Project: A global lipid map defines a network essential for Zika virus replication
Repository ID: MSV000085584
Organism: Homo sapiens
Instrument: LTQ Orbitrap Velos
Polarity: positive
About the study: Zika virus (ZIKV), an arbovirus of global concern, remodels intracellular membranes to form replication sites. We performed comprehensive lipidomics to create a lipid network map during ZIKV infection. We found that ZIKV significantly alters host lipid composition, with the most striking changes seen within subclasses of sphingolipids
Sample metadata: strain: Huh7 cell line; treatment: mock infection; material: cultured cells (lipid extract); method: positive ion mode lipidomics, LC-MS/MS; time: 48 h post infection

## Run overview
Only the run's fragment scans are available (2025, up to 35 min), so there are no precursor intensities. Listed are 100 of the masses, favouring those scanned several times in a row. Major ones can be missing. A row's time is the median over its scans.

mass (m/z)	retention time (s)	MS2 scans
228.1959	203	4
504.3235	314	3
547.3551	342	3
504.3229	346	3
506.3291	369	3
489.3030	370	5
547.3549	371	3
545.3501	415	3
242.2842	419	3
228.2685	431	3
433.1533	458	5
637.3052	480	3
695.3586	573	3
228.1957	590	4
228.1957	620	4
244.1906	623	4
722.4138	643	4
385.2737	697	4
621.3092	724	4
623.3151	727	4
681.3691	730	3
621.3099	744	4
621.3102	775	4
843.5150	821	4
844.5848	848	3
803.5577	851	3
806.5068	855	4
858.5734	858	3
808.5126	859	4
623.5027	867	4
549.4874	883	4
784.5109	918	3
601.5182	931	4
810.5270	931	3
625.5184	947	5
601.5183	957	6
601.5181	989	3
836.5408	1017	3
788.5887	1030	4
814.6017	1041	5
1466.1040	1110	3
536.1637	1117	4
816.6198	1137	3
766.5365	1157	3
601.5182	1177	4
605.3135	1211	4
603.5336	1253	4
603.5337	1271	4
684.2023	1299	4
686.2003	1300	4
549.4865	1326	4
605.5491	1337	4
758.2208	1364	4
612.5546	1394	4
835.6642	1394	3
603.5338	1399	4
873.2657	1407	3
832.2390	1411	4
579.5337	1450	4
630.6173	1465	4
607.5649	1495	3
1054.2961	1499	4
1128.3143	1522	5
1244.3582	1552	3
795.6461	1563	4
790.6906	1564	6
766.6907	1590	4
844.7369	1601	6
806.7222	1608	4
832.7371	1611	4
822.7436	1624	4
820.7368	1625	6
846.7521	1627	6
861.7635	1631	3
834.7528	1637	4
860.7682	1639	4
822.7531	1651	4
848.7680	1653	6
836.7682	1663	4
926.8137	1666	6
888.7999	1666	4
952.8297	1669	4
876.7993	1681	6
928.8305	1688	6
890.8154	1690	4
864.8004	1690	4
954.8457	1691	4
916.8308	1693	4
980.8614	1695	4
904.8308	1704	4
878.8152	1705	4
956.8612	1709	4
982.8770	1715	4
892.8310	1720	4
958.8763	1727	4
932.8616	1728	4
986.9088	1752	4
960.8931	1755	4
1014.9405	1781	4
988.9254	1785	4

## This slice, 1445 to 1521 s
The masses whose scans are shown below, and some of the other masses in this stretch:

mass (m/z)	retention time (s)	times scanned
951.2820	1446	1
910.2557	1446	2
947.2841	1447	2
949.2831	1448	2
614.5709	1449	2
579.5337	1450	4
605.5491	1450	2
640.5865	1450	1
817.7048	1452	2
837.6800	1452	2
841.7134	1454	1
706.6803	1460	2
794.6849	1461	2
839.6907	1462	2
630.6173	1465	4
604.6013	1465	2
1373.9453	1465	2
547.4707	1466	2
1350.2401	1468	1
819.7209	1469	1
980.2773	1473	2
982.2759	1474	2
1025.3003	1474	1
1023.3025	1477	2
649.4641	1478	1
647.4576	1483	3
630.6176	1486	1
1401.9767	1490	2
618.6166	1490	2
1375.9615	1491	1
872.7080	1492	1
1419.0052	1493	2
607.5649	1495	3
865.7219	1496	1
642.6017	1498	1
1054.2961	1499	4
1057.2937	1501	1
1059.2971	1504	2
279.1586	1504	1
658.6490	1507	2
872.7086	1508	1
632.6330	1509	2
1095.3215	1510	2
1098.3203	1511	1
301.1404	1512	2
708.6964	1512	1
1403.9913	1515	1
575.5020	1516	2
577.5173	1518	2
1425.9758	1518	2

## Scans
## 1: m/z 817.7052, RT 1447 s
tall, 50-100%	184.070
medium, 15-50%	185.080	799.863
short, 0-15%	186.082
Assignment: Best ion formula, uncertain: C47H96N2O6P+. What was isolated is the M+2 isotope of that ion.

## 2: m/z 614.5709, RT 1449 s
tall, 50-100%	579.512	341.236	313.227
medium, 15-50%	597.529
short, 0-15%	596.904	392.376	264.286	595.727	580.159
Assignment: Best ion formula, uncertain: C37H76NO5+. This scan alone may not settle the call. Much of the strong signal is not assigned to this ion.

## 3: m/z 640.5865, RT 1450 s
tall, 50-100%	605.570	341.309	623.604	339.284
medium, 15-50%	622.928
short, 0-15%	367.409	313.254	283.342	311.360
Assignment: Composition C39H78NO5+; not identified further.

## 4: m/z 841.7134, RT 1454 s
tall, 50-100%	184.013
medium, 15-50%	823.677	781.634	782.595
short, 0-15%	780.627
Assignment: Best ion formula, uncertain: C49H98N2O6P+.
Annotated peaks: 823.677 C49H94NO6P+• | 781.634 C46H88NO6P+•

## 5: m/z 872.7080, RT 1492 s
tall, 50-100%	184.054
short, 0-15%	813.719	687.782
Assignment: Composition C50H99NO8P+; not identified further. This scan alone may not settle the call. Much of the strong signal is not assigned to this ion.

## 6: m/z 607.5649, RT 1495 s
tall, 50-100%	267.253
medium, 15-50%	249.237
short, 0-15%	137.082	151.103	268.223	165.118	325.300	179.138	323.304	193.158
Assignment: Composition C39H75O4+; not identified further. This scan alone may not settle the call.

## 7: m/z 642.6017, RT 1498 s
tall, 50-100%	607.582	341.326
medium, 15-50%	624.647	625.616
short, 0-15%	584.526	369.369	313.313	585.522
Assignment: Best ion formula, uncertain: C39H80NO5+.

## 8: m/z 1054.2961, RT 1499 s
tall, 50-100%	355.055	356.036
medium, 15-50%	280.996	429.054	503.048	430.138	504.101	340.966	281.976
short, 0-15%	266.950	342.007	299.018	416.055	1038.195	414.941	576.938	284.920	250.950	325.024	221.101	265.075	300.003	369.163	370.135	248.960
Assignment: Likely siloxane background ion. This scan alone may not settle the call.

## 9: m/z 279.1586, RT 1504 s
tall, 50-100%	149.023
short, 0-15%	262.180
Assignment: C16H23O4+; most likely C16H22O4 as [M+H]+. No structure assigned. Likely class: Benzene and substituted derivatives.
Annotated peaks: 149.023 C8H5O3+

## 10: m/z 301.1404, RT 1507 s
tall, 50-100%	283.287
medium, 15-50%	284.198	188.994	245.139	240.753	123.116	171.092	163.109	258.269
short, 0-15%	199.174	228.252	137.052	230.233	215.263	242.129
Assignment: Best ion formula, uncertain: C16H22NaO4+. This scan alone may not settle the call.

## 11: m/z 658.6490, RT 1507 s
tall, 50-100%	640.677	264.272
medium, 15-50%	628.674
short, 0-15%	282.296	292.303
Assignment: Composition C44H84NO2+; not identified further. This scan alone may not settle the call. Much of the strong signal is not assigned to this ion.

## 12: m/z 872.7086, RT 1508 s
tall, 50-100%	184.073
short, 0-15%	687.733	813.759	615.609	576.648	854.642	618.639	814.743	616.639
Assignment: Level 3: PC 42:1 | C50H98NO8P | [M+H]+. Only the total of carbons and double bonds is known.
Annotated peaks: 615.609 C42H79O2+ | 184.073 C5H15NO4P+

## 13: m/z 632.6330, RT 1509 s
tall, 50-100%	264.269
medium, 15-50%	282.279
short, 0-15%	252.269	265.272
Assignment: The fragments point to ceramide: Cer 18:1;O2/24:0, C42H83NO3, [M+H-H2O]+.
Annotated peaks: 282.279 C18H36NO+ | 264.269 C18H34N+ | 252.269 C17H34N+

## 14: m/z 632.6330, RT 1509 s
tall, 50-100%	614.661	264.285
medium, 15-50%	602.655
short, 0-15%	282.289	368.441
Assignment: Composition C42H82NO2+; not identified further. This scan alone may not settle the call. Much of the strong signal is not assigned to this ion.

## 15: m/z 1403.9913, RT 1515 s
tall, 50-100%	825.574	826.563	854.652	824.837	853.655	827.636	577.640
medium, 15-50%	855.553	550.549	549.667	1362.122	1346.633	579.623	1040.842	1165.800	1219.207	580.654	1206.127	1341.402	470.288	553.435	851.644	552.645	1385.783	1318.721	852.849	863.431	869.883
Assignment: Best ion formula, uncertain: C77H145O17P2+. Another ion of the same compound would help confirm this. Much of the strong signal is not assigned to this ion.

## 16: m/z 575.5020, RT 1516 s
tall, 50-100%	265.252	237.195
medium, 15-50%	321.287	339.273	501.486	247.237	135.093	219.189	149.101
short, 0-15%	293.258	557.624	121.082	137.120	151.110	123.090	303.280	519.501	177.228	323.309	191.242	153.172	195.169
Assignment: Best ion formula, uncertain: C37H67O4+.

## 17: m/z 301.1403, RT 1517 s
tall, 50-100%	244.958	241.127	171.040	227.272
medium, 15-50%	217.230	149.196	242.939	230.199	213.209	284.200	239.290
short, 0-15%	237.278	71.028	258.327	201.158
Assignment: Best ion formula, uncertain: C16H22NaO4+. This scan alone may not settle the call.

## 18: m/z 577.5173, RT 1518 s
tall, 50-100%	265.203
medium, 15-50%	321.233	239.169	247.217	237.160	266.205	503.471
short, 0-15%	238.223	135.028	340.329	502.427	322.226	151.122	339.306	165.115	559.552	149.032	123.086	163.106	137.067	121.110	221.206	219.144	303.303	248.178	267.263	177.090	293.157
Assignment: Composition C37H69O4+; not identified further. This scan alone may not settle the call.

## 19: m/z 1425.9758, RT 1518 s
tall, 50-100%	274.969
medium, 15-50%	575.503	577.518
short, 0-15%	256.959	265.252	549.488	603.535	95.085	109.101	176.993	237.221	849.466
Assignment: Tentatively the lipid CL 68:3 (C77H144O17P2, [M+Na]+).
Annotated peaks: 274.969 C3H10NaO9P2+ | 265.252 C18H33O+ | 256.959 C3H8NaO8P2+ | 95.085 C7H11+

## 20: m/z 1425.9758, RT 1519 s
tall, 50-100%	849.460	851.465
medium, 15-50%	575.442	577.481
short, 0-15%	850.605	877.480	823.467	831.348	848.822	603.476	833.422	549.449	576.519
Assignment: Best ion formula, uncertain: C77H144NaO17P2+. This scan alone may not settle the call. Much of the strong signal is not assigned to this ion.

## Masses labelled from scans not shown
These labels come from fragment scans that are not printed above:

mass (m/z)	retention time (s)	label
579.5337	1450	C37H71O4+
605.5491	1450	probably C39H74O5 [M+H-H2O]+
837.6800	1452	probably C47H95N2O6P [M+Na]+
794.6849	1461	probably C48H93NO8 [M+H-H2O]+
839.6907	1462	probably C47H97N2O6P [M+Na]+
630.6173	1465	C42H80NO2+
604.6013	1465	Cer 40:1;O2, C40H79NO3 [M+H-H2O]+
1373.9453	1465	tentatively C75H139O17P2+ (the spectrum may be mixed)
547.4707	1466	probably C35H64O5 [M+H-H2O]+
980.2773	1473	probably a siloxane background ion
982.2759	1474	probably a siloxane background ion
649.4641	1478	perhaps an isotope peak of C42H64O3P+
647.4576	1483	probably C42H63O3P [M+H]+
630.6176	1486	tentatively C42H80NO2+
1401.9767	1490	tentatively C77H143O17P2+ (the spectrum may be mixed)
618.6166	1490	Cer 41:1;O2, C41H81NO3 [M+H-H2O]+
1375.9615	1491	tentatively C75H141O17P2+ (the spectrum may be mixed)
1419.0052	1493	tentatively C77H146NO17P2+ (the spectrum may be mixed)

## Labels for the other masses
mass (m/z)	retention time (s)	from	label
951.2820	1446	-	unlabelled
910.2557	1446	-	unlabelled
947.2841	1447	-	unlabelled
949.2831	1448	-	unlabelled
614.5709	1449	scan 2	tentatively C37H76NO5+ (the spectrum may be mixed)
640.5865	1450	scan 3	probably C39H78NO5+
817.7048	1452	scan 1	perhaps an isotope peak of C47H96N2O6P+
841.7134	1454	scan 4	tentatively C49H98N2O6P+
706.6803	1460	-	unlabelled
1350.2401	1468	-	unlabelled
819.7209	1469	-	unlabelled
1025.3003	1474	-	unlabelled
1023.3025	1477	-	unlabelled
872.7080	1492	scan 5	probably C50H99NO8P+ (the spectrum may be mixed)
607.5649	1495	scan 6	probably C39H75O4+
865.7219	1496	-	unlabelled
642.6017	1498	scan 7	tentatively C39H80NO5+
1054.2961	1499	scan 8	probably a siloxane background ion
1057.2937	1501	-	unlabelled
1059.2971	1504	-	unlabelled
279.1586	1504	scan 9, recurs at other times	probably C16H22O4 [M+H]+ (perhaps background, or a peak's tail)
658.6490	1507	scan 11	probably C44H84NO2+ (the spectrum may be mixed)
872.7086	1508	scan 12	PC 42:1, C50H98NO8P [M+H]+
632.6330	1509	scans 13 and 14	Cer 18:1;O2/24:0, C42H83NO3 [M+H-H2O]+
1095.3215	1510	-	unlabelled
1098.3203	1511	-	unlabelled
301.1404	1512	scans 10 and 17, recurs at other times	tentatively C16H22NaO4+ (perhaps background, or a peak's tail)
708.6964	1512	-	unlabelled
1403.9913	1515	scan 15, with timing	probably [M+H]+ of the molecule that gives 1425.9758 (tentatively CL 68:3)
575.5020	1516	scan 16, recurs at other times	tentatively C37H67O4+ (perhaps background, or a peak's tail)
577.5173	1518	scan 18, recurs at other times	probably C37H69O4+ (perhaps background, or a peak's tail)
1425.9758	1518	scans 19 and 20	tentatively CL 68:3, C77H144O17P2 [M+Na]+

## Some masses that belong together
- At 1518 s, 2 masses probably come from one molecule, tentatively CL 68:3 (C77H144O17P2): 1425.9758 [M+Na]+ and 1403.9913 [M+H]+.